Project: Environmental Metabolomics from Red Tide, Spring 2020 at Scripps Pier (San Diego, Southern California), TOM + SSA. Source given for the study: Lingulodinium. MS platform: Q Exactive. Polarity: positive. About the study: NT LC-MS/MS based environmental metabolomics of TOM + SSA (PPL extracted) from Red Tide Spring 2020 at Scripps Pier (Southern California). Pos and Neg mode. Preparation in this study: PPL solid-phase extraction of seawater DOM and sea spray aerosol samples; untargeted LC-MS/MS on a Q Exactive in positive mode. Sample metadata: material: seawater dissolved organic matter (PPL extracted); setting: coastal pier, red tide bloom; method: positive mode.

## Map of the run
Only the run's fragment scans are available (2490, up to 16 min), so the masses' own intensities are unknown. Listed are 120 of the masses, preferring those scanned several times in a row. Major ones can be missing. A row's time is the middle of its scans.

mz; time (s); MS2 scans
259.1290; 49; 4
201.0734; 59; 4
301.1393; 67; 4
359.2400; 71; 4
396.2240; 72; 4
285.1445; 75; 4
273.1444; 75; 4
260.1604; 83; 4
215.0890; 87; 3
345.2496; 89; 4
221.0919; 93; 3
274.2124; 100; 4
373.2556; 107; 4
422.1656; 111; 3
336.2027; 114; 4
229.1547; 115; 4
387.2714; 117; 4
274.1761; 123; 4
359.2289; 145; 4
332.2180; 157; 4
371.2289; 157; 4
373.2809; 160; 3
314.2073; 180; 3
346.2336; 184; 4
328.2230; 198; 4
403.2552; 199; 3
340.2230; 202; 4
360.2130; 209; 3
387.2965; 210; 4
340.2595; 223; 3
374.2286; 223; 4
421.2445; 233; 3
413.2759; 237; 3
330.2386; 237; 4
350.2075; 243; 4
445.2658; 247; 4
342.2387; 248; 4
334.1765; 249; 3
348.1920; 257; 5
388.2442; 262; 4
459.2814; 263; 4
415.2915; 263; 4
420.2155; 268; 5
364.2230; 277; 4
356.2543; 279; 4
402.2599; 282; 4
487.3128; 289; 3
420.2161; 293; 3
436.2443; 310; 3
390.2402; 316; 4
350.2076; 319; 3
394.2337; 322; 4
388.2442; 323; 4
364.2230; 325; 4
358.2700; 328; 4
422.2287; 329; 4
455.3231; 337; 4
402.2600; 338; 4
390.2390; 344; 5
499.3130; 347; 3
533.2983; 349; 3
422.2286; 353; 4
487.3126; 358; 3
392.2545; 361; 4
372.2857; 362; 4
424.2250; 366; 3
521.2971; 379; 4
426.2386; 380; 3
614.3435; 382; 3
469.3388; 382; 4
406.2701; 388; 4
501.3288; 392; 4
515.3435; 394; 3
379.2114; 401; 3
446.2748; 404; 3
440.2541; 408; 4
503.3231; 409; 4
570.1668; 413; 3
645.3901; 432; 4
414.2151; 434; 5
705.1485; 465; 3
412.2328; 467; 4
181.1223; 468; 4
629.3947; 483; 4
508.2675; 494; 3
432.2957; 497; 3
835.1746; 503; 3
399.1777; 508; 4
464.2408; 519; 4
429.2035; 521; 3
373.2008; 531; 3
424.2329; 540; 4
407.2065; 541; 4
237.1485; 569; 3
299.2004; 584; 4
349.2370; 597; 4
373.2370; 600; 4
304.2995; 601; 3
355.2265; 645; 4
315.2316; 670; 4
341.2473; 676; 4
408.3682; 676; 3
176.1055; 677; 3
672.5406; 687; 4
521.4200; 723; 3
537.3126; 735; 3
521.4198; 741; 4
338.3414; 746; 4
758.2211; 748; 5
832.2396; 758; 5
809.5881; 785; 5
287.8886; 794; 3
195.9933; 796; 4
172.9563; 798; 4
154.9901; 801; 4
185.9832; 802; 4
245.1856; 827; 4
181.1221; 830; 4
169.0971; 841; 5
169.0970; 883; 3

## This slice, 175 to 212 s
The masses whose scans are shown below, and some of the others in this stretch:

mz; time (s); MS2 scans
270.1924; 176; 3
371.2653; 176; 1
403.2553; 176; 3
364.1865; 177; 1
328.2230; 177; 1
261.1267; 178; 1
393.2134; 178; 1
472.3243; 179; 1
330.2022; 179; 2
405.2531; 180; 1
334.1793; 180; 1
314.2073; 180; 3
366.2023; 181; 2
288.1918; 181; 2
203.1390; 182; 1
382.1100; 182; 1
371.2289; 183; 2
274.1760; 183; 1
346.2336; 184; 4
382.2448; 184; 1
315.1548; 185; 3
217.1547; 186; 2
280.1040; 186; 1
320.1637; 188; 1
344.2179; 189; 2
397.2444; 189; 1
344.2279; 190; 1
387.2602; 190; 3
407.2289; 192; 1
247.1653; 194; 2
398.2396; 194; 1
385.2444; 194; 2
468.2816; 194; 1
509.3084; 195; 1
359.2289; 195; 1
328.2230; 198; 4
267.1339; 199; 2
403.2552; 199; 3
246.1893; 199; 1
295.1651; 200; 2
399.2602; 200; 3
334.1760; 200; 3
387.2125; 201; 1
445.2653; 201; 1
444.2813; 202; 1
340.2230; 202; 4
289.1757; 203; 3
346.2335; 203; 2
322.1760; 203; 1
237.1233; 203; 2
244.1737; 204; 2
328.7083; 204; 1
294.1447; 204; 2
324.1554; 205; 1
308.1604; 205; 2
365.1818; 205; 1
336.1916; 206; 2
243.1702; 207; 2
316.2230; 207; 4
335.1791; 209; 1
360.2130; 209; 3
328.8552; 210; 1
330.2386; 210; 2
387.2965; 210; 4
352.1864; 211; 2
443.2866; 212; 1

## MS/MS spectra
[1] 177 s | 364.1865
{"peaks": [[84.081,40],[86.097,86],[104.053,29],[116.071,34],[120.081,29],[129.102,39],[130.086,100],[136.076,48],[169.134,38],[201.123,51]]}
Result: Likely formula C18H25N3O5 ([M+H]+, ion C18H26N3O5+).
Assigned peaks: 201.123 = C9H17N2O3+; 169.134 = C9H17N2O+; 136.076 = C8H10NO+; 130.086 = C6H12NO2+; 129.102 = C6H13N2O+; 116.071 = C5H10NO2+; 86.097 = C5H12N+; 84.081 = C5H10N+

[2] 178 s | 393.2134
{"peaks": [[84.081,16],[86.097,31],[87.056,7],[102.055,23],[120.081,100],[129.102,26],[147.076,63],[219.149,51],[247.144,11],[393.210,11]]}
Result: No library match. Tentative formulas, best first: C19H29N4O5+, score 0.24. Fragments with one fitting formula: 147.076 C5H11N2O3+, 129.102 C6H13N2O+, 102.055 C4H8NO2+, 87.056 C3H7N2O+, 86.097 C5H12N+, 84.081 C5H10N+. Commonly read as 86.097 (leucine or isoleucine immonium), 84.081 (lysine or pipecolate immonium), though other structures fit.

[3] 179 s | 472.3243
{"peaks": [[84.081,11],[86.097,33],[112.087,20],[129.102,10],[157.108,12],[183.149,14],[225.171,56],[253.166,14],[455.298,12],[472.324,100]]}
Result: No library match. Formula: undetermined. Fragments with one fitting formula: 157.108 C6H13N4O+, 129.102 C6H13N2O+, 112.087 C5H10N3+, 86.097 C5H12N+, 84.081 C5H10N+. Commonly read as 86.097 (leucine or isoleucine immonium), 84.081 (lysine or pipecolate immonium), though other structures fit.

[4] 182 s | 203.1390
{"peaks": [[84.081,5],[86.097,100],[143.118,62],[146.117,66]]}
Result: [M+H]+ of C9H18N2O3; a weak lead is methyl (2S)-2-[(2-aminoacetyl)amino]-4-methylpentanoate, COC(=O)C(CC(C)C)NC(=O)CN or something close to it. Likely class: Carboxylic acids and derivatives.
Assigned peaks: 146.117 = C7H16NO2+ (C2H3NO lost); 143.118 = C7H15N2O+ (C2H4O2 lost); 86.097 = C5H12N+; 84.081 = C5H10N+

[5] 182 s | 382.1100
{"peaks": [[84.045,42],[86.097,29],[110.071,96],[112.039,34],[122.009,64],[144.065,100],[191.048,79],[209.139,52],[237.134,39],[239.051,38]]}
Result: Ion formula probably C13H24N3O6S2+.
Assigned peaks: 239.051 = C7H15N2O3S2+; 237.134 = C10H21O6+; 209.139 = C9H21O5+; 191.048 = C6H11N2O3S+; 144.065 = C6H10NO3+; 112.039 = C5H6NO2+; 110.071 = C5H8N3+; 86.097 = C5H12N+; 84.045 = C4H6NO+

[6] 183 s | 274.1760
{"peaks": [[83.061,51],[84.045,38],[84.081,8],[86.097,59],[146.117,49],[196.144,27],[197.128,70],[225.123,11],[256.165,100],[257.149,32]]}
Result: Likely formula C12H23N3O4 ([M+H]+, ion C12H24N3O4+). Likely class: Carboxylic acids and derivatives.
Assigned peaks: 225.123 = C11H17N2O3+; 197.128 = C10H17N2O2+ (C2H7NO2 lost); 196.144 = C10H18N3O+ (C2H6O3 lost); 146.117 = C7H16NO2+; 86.097 = C5H12N+; 84.081 = C5H10N+; 84.045 = C4H6NO+; 83.061 = C4H7N2+
Candidates for C12H23N3O4 [M+H]+, with the chance of each: COC(=O)C(CC(C)C)NC(=O)C(N)CCC(N)=O (in silico): 0.18; something else: 0.82

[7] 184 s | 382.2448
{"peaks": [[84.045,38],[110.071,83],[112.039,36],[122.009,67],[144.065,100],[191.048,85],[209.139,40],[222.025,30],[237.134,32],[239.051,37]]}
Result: Ion formula probably C18H32N5O4+. This spectrum alone may not be enough to confirm it.
Assigned peaks: 237.134 = C11H17N4O2+; 209.139 = C10H17N4O+; 144.065 = C6H10NO3+; 112.039 = C5H6NO2+; 110.071 = C5H8N3+; 84.045 = C4H6NO+

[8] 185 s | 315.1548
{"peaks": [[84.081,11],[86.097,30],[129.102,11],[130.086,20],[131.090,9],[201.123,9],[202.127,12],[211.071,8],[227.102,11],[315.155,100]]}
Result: Ion formula probably C14H23N2O6+.
Assigned peaks: 315.155 = C14H23N2O6+ (precursor); 227.102 = C10H15N2O4+ (C4H8O2 lost); 211.071 = C9H11N2O4+; 201.123 = C9H17N2O3+; 130.086 = C6H12NO2+; 129.102 = C6H13N2O+; 86.097 = C5H12N+; 84.081 = C5H10N+

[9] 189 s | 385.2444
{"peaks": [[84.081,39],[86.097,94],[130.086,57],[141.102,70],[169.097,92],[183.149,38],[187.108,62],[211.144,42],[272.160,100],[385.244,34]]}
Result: Likely formula C18H32N4O5 ([M+H]+, ion C18H33N4O5+).
Assigned peaks: 385.244 = C18H33N4O5+ (precursor); 272.160 = C12H22N3O4+; 211.144 = C11H19N2O2+; 187.108 = C8H15N2O3+; 183.149 = C10H19N2O+; 169.097 = C8H13N2O2+; 141.102 = C7H13N2O+; 130.086 = C6H12NO2+; 86.097 = C5H12N+; 84.081 = C5H10N+

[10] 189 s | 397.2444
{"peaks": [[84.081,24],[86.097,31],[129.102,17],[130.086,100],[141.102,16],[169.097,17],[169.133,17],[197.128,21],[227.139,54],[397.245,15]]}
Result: Ion formula probably C19H33N4O5+.
Assigned peaks: 397.245 = C19H33N4O5+ (precursor); 227.139 = C11H19N2O3+; 197.128 = C10H17N2O2+; 169.133 = C9H17N2O+; 169.097 = C8H13N2O2+; 141.102 = C7H13N2O+; 130.086 = C6H12NO2+; 129.102 = C6H13N2O+; 86.097 = C5H12N+; 84.081 = C5H10N+

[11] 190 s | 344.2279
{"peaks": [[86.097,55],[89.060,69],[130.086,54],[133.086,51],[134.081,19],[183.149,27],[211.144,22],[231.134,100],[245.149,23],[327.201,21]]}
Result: Ion formula probably C14H34NO8+.
Assigned peaks: 133.086 = C6H13O3+; 89.060 = C4H9O2+

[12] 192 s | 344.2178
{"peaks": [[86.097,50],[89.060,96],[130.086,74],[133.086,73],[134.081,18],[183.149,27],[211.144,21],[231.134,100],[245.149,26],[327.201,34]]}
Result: Likely formula C16H29N3O5 ([M+H]+, ion C16H30N3O5+).
Assigned peaks: 245.149 = C11H21N2O4+ (C5H9NO lost); 231.134 = C10H19N2O4+; 211.144 = C11H19N2O2+; 183.149 = C10H19N2O+; 134.081 = C5H12NO3+; 133.086 = C6H13O3+; 130.086 = C6H12NO2+; 89.060 = C4H9O2+; 86.097 = C5H12N+

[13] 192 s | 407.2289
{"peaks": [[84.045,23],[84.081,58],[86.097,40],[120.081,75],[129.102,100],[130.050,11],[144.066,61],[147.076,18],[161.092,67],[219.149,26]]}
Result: [M+H]+ of C20H30N4O5; a weak lead is Phe-Leu-Gln, CC(C)CC(NC(=O)C(N)Cc1ccccc1)C(=O)NC(CCC(N)=O)C(=O)O or something close to it.
Assigned peaks: 219.149 = C13H19N2O+; 161.092 = C6H13N2O3+; 147.076 = C5H11N2O3+; 144.066 = C6H10NO3+; 130.050 = C5H8NO3+; 129.102 = C6H13N2O+; 86.097 = C5H12N+; 84.081 = C5H10N+; 84.045 = C4H6NO+

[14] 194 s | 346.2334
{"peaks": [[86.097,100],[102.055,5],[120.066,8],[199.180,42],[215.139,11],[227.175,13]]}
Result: Likely formula C16H31N3O5 ([M+H]+, ion C16H32N3O5+).
Assigned peaks: 227.175 = C12H23N2O2+; 215.139 = C10H19N2O3+; 199.180 = C11H23N2O+; 102.055 = C4H8NO2+; 86.097 = C5H12N+

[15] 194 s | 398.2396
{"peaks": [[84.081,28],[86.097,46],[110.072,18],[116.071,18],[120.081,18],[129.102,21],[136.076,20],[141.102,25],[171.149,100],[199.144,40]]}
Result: Ion formula probably C18H32N5O5+.
Assigned peaks: 199.144 = C10H19N2O2+; 171.149 = C9H19N2O+; 141.102 = C7H13N2O+; 136.076 = C8H10NO+; 129.102 = C6H13N2O+; 116.071 = C5H10NO2+; 110.072 = C5H8N3+; 86.097 = C5H12N+; 84.081 = C5H10N+

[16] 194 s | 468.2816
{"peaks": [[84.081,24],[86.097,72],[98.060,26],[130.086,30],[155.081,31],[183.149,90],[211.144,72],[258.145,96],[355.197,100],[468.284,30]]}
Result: Likely formula C22H37N5O6 ([M+H]+, ion C22H38N5O6+).
Assigned peaks: 468.284 = C22H38N5O6+ (precursor); 355.197 = C16H27N4O5+; 258.145 = C11H20N3O4+; 211.144 = C11H19N2O2+; 183.149 = C10H19N2O+; 155.081 = C7H11N2O2+; 130.086 = C6H12NO2+; 98.060 = C5H8NO+; 86.097 = C5H12N+; 84.081 = C5H10N+

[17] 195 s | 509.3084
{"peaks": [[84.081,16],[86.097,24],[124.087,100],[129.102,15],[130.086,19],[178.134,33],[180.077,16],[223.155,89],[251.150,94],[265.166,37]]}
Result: Ion formula probably C24H41N6O6+. Another ion of the same compound would help confirm this.
Assigned peaks: 180.077 = C8H10N3O2+; 178.134 = C10H16N3+; 130.086 = C6H12NO2+; 129.102 = C6H13N2O+; 124.087 = C6H10N3+; 86.097 = C5H12N+; 84.081 = C5H10N+

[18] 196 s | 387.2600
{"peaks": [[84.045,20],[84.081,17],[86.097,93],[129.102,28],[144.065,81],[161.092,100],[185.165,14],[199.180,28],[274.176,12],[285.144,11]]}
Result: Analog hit: isoleucylisoleucyllysine | CCC(C)C(N)C(=O)NC(C(=O)NC(CCCCN)C(=O)O)C(C)CC | [M+H]+ | delta +13.9793 | +O -H2. That gives C18H34N4O5 ([M+H]+). Suggests CH2 oxidized to a carbonyl. The formula is firmer than the structure.
Assigned peaks: 274.176 = C12H24N3O4+; 199.180 = C11H23N2O+; 161.092 = C6H13N2O3+; 144.065 = C6H10NO3+; 129.102 = C6H13N2O+; 86.097 = C5H12N+; 84.081 = C5H10N+; 84.045 = C4H6NO+

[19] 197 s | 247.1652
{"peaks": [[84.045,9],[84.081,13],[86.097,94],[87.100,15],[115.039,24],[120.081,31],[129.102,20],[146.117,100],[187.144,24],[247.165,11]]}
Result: Likely formula C11H22N2O4 ([M+H]+, ion C11H23N2O4+). Likely class: Carboxylic acids and derivatives.
Assigned peaks: 247.165 = C11H23N2O4+ (precursor); 187.144 = C9H19N2O2+ (C2H4O2 lost); 146.117 = C7H16NO2+; 129.102 = C6H13N2O+; 115.039 = C5H7O3+; 86.097 = C5H12N+; 84.081 = C5H10N+; 84.045 = C4H6NO+

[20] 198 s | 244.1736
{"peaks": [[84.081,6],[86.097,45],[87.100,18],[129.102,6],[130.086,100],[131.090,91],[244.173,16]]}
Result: Likely formula C12H22N2O3 ([M+H]+, ion C12H23N2O3+). Likely class: Carboxylic acids and derivatives. What was isolated is the M+1 isotope of that ion.

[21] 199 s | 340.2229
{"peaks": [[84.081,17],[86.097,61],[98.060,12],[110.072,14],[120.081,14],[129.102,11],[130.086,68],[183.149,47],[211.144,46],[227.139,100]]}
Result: Likely formula C17H29N3O4 ([M+H]+, ion C17H30N3O4+).
Assigned peaks: 227.139 = C11H19N2O3+; 211.144 = C11H19N2O2+; 183.149 = C10H19N2O+; 130.086 = C6H12NO2+; 129.102 = C6H13N2O+; 110.072 = C5H8N3+; 98.060 = C5H8NO+; 86.097 = C5H12N+; 84.081 = C5H10N+
Candidates for C17H29N3O4 [M+H]+, with the chance of each: COC(=O)C1CCCN1C(=O)C1CCCN1C(=O)C(N)CC(C)C (in silico): 0.11; something else: 0.89

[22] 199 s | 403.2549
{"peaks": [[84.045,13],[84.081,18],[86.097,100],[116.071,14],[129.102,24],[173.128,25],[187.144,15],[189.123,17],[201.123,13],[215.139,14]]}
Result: Ion formula probably C18H35N4O6+.
Assigned peaks: 215.139 = C10H19N2O3+; 201.123 = C9H17N2O3+; 189.123 = C8H17N2O3+; 187.144 = C9H19N2O2+; 173.128 = C8H17N2O2+; 129.102 = C6H13N2O+; 116.071 = C5H10NO2+; 86.097 = C5H12N+; 84.081 = C5H10N+; 84.045 = C4H6NO+

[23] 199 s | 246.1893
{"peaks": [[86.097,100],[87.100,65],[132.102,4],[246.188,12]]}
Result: Ion formula probably C12H25N2O3+. What was isolated is the M+1 isotope of that ion.

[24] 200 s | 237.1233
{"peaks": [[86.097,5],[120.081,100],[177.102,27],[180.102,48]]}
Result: [M+H]+ of C12H16N2O3; probably methyl (2S)-2-[(2-aminoacetyl)amino]-3-phenylpropanoate, COC(=O)C(Cc1ccccc1)NC(=O)CN or a near isomer. Likely class: Carboxylic acids and derivatives.
Assigned peaks: 180.102 = C10H14NO2+ (C2H3NO lost); 177.102 = C10H13N2O+ (C2H4O2 lost); 86.097 = C5H12N+

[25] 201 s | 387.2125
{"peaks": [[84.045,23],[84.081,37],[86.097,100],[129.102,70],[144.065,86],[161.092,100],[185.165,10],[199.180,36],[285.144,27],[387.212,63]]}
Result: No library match. Formula: undetermined. Fragments with one fitting formula: 144.065 C6H10NO3+, 129.102 C6H13N2O+, 86.097 C5H12N+, 84.081 C5H10N+, 84.045 C4H6NO+. Commonly read as 86.097 (leucine or isoleucine immonium), 84.081 (lysine or pipecolate immonium), 84.045 (glutamate or glutamine fragment), though other structures fit.

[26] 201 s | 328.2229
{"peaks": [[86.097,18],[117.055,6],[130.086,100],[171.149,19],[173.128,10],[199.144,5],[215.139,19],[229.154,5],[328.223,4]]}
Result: Likely formula C16H29N3O4 ([M+H]+, ion C16H30N3O4+).
Assigned peaks: 328.223 = C16H30N3O4+ (precursor); 229.154 = C11H21N2O3+ (C5H9NO lost); 215.139 = C10H19N2O3+; 199.144 = C10H19N2O2+; 173.128 = C8H17N2O2+; 171.149 = C9H19N2O+; 130.086 = C6H12NO2+; 117.055 = C5H9O3+; 86.097 = C5H12N+

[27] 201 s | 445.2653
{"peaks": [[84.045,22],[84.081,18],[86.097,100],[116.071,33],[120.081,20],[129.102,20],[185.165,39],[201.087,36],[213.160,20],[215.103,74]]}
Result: Likely formula C20H36N4O7 ([M+H]+, ion C20H37N4O7+).
Assigned peaks: 215.103 = C9H15N2O4+; 213.160 = C11H21N2O2+; 201.087 = C8H13N2O4+; 185.165 = C10H21N2O+; 129.102 = C6H13N2O+; 116.071 = C5H10NO2+; 86.097 = C5H12N+; 84.081 = C5H10N+; 84.045 = C4H6NO+

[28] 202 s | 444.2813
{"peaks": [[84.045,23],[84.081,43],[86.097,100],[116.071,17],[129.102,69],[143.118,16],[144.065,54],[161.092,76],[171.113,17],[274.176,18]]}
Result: Ion formula probably C20H38N5O6+.
Assigned peaks: 274.176 = C12H24N3O4+; 171.113 = C8H15N2O2+; 161.092 = C6H13N2O3+; 144.065 = C6H10NO3+; 143.118 = C7H15N2O+; 129.102 = C6H13N2O+; 116.071 = C5H10NO2+; 86.097 = C5H12N+; 84.081 = C5H10N+; 84.045 = C4H6NO+

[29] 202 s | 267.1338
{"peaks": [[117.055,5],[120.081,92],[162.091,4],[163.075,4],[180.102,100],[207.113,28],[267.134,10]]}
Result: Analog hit: 3-hydroxypentanoyl phenylalanine | CCC(O)CC(=O)NC(Cc1ccccc1)C(=O)O | [M+H]+ | delta +0.9952 | +N -CH. Formula C13H18N2O4, [M+H]+. Treat the relationship as a lead only.
Assigned peaks: 267.134 = C13H19N2O4+ (precursor); 207.113 = C11H15N2O2+ (C2H4O2 lost); 180.102 = C10H14NO2+ (C3H5NO2 lost); 163.075 = C10H11O2+

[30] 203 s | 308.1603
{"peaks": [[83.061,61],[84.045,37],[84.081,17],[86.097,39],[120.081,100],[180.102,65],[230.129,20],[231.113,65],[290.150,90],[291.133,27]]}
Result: Likely formula C15H21N3O4 ([M+H]+, ion C15H22N3O4+). Likely class: Carboxylic acids and derivatives.
Assigned peaks: 290.150 = C15H20N3O3+ (H2O lost); 231.113 = C13H15N2O2+ (C2H7NO2 lost); 230.129 = C13H16N3O+ (C2H6O3 lost); 180.102 = C10H14NO2+; 86.097 = C5H12N+; 84.081 = C5H10N+; 84.045 = C4H6NO+; 83.061 = C4H7N2+
Candidates for C15H21N3O4 [M+H]+, with the chance of each: COC(=O)C(Cc1ccccc1)NC(=O)C(N)CCC(N)=O (in silico): 0.21; something else: 0.79

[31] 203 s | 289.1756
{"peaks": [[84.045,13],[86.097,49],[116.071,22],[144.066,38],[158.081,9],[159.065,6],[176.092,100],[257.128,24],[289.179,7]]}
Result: Likely formula C13H24N2O5 ([M+H]+, ion C13H25N2O5+). Likely class: Carboxylic acids and derivatives.
Assigned peaks: 289.179 = C13H25N2O5+ (precursor); 176.092 = C7H14NO4+; 159.065 = C7H11O4+; 158.081 = C7H12NO3+; 144.066 = C6H10NO3+; 116.071 = C5H10NO2+; 86.097 = C5H12N+; 84.045 = C4H6NO+

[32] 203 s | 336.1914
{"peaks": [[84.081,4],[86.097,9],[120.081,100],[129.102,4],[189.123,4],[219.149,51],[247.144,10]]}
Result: [M+H]+ of C17H25N3O4; a weak lead is Phe-Val-Ala, CC(NC(=O)C(NC(=O)C(N)Cc1ccccc1)C(C)C)C(=O)O or something close to it.
Assigned peaks: 247.144 = C14H19N2O2+ (C3H7NO2 lost); 219.149 = C13H19N2O+; 189.123 = C8H17N2O3+; 129.102 = C6H13N2O+; 86.097 = C5H12N+; 84.081 = C5H10N+
Candidates for C17H25N3O4 [M+H]+, with the chance of each: Phe-Val-Ala, CC(NC(=O)C(NC(=O)C(N)Cc1ccccc1)C(C)C)C(=O)O: 0.21; something else: 0.79

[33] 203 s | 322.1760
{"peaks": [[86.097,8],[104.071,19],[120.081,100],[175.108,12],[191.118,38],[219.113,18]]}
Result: Likely formula C16H23N3O4 ([M+H]+, ion C16H24N3O4+).
Assigned peaks: 219.113 = C12H15N2O2+; 191.118 = C11H15N2O+; 175.108 = C7H15N2O3+; 104.071 = C4H10NO2+; 86.097 = C5H12N+

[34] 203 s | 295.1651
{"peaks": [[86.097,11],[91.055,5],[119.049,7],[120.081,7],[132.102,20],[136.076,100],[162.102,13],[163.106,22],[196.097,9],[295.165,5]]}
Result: Likely formula C15H22N2O4 ([M+H]+, ion C15H23N2O4+). Likely class: Carboxylic acids and derivatives.
Assigned peaks: 295.165 = C15H23N2O4+ (precursor); 196.097 = C10H14NO3+ (C5H9NO lost); 136.076 = C8H10NO+; 132.102 = C6H14NO2+; 119.049 = C8H7O+; 91.055 = C7H7+; 86.097 = C5H12N+

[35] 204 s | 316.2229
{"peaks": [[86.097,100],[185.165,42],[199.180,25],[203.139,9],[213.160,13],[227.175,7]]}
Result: Likely formula C15H29N3O4 ([M+H]+, ion C15H30N3O4+). Likely class: Polypeptides.
Assigned peaks: 227.175 = C12H23N2O2+ (C3H7NO2 lost); 213.160 = C11H21N2O2+; 203.139 = C9H19N2O3+; 199.180 = C11H23N2O+; 185.165 = C10H21N2O+; 86.097 = C5H12N+

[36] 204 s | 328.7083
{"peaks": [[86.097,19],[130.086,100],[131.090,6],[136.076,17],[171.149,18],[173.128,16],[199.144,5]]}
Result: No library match. Formula: undetermined. Fragments with one fitting formula: 86.097 C5H12N+. Commonly read as 86.097 (leucine or isoleucine immonium), though other structures fit.

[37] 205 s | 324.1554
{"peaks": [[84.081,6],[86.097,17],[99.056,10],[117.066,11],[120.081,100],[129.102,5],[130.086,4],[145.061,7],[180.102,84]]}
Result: Likely formula C15H21N3O5 ([M+H]+, ion C15H22N3O5+). Likely class: Carboxylic acids and derivatives.
Assigned peaks: 180.102 = C10H14NO2+; 145.061 = C5H9N2O3+; 130.086 = C6H12NO2+; 129.102 = C6H13N2O+; 117.066 = C4H9N2O2+; 99.056 = C4H7N2O+; 86.097 = C5H12N+; 84.081 = C5H10N+
Candidates for C15H21N3O5 [M+H]+, with the chance of each: COC(=O)C(Cc1ccccc1)NC(=O)CNC(=O)C(N)CO (in silico): 0.17; something else: 0.83

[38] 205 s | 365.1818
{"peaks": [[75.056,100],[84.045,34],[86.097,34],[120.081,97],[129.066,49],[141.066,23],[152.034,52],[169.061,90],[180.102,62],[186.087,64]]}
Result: Likely formula C17H24N4O5 ([M+H]+, ion C17H25N4O5+). Likely class: Carboxylic acids and derivatives.
Assigned peaks: 186.087 = C7H12N3O3+; 180.102 = C10H14NO2+; 169.061 = C7H9N2O3+; 152.034 = C7H6NO3+; 141.066 = C6H9N2O2+; 129.066 = C5H9N2O2+; 86.097 = C5H12N+; 84.045 = C4H6NO+; 75.056 = C2H7N2O+
Candidates for C17H24N4O5 [M+H]+, with the chance of each: COC(=O)C(Cc1ccccc1)NC(=O)C(CCC(N)=O)NC(=O)CN (in silico): 0.16; something else: 0.84

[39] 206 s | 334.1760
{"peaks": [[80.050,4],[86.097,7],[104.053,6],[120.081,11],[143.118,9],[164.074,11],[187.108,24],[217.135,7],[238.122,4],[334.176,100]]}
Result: Ion formula probably C17H24N3O4+. This scan alone may not settle the call.
Assigned peaks: 334.176 = C17H24N3O4+ (precursor); 238.122 = C16H16NO+; 187.108 = C8H15N2O3+; 143.118 = C7H15N2O+; 86.097 = C5H12N+; 80.050 = C5H6N+
Candidates for C17H23N3O4 [M+H]+, with the chance of each: Ala-Phe-Pro, CC(N)C(=O)NC(Cc1ccccc1)C(=O)N1CCCC1C(=O)O: 0.24; something else: 0.76

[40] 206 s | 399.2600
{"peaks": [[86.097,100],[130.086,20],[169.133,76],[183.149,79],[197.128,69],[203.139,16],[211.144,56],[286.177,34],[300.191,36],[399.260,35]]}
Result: Likely formula C19H34N4O5 ([M+H]+, ion C19H35N4O5+). Likely class: Polypeptides.
Assigned peaks: 399.260 = C19H35N4O5+ (precursor); 300.191 = C14H26N3O4+ (C5H9NO lost); 286.177 = C13H24N3O4+; 211.144 = C11H19N2O2+; 203.139 = C9H19N2O3+; 197.128 = C10H17N2O2+; 183.149 = C10H19N2O+; 169.133 = C9H17N2O+; 130.086 = C6H12NO2+; 86.097 = C5H12N+
Candidates for C19H34N4O5 [M+H]+, with the chance of each: CCC(C)C(NC(=O)C1CCCN1C(=O)C(N)C(C)C)C(=O)NC(C)C(=O)O (in silico): 0.06; CC(C)CC(NC(=O)C1CCCN1C(=O)C(N)C(C)C)C(=O)NC(C)C(=O)O (in silico): 0.06; something else: 0.88

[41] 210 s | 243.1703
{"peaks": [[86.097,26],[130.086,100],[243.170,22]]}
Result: Likely formula C12H22N2O3 ([M+H]+, ion C12H23N2O3+). Likely class: Carboxylic acids and derivatives.
Assigned peaks: 243.170 = C12H23N2O3+ (precursor); 130.086 = C6H12NO2+; 86.097 = C5H12N+

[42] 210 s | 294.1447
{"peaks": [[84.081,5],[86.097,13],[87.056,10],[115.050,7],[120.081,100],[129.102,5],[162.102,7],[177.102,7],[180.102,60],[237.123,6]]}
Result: Likely formula C14H19N3O4 ([M+H]+, ion C14H20N3O4+). Likely class: Carboxylic acids and derivatives.
Assigned peaks: 237.123 = C12H17N2O3+ (C2H3NO lost); 180.102 = C10H14NO2+; 177.102 = C10H13N2O+; 162.102 = C9H12N3+; 129.102 = C6H13N2O+; 115.050 = C4H7N2O2+; 87.056 = C3H7N2O+; 86.097 = C5H12N+; 84.081 = C5H10N+
Candidates for C14H19N3O4 [M+H]+, with the chance of each: COC(=O)C(Cc1ccccc1)NC(=O)CNC(=O)CN (in silico): 0.21; something else: 0.79

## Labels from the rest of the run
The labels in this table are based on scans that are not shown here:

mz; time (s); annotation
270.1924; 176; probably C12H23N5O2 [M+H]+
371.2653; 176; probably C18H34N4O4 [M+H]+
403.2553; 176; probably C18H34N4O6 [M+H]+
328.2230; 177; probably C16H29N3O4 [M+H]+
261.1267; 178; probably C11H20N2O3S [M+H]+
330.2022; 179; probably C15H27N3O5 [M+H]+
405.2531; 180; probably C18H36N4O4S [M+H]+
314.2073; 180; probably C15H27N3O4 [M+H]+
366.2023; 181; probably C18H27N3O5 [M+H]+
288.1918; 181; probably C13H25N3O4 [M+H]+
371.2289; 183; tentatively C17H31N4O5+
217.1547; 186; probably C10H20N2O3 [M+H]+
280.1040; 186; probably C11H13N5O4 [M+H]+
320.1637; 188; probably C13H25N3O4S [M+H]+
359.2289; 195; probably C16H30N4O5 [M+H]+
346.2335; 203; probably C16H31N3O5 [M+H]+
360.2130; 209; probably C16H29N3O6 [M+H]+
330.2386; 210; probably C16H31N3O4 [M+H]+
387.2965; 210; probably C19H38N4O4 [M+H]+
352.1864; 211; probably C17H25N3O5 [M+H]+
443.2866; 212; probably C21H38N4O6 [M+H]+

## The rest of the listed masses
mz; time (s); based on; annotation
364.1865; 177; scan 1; probably C18H25N3O5 [M+H]+
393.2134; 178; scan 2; no label
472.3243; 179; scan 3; no label
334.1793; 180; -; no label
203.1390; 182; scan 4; tentatively methyl (2S)-2-[(2-aminoacetyl)amino]-4-methylpentanoate or an isomer, C9H18N2O3 [M+H]+
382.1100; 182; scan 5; tentatively C13H24N3O6S2+
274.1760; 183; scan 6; probably C12H23N3O4 [M+H]+
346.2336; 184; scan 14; probably C16H31N3O5 [M+H]+
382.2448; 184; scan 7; tentatively C18H32N5O4+
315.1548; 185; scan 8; tentatively C14H23N2O6+
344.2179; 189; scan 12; probably C16H29N3O5 [M+H]+
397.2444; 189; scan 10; tentatively C19H33N4O5+
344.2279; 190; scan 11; tentatively C14H34NO8+
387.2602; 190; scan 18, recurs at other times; probably C18H34N4O5 [M+H]+ (perhaps background, or a peak's tail)
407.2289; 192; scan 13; tentatively Phe-Leu-Gln or an isomer, C20H30N4O5 [M+H]+
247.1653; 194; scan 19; probably C11H22N2O4 [M+H]+
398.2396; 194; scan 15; tentatively C18H32N5O5+
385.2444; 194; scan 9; probably C18H32N4O5 [M+H]+
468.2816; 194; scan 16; probably C22H37N5O6 [M+H]+
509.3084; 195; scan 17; tentatively C24H41N6O6+
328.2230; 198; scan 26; probably C16H29N3O4 [M+H]+
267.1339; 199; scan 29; probably C13H18N2O4 [M+H]+
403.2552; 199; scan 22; tentatively C18H35N4O6+
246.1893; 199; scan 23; perhaps an isotope peak of C12H25N2O3+
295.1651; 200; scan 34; probably C15H22N2O4 [M+H]+
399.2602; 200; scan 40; probably C19H34N4O5 [M+H]+
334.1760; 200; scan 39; tentatively C17H24N3O4+
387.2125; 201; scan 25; no label
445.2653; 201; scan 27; probably C20H36N4O7 [M+H]+
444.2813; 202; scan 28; tentatively C20H38N5O6+
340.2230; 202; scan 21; probably C17H29N3O4 [M+H]+
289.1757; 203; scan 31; probably C13H24N2O5 [M+H]+
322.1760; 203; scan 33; probably C16H23N3O4 [M+H]+
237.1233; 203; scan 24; likely methyl (2S)-2-[(2-aminoacetyl)amino]-3-phenylpropanoate or an isomer, C12H16N2O3 [M+H]+
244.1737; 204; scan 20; perhaps an isotope peak of C12H23N2O3+
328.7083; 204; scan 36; no label
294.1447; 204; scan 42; probably C14H19N3O4 [M+H]+
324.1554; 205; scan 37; probably C15H21N3O5 [M+H]+
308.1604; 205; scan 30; probably C15H21N3O4 [M+H]+
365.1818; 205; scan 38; probably C17H24N4O5 [M+H]+
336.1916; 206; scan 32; tentatively Phe-Val-Ala or an isomer, C17H25N3O4 [M+H]+
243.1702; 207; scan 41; probably C12H22N2O3 [M+H]+
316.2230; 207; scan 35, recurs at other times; probably C15H29N3O4 [M+H]+ (perhaps background, or a peak's tail)
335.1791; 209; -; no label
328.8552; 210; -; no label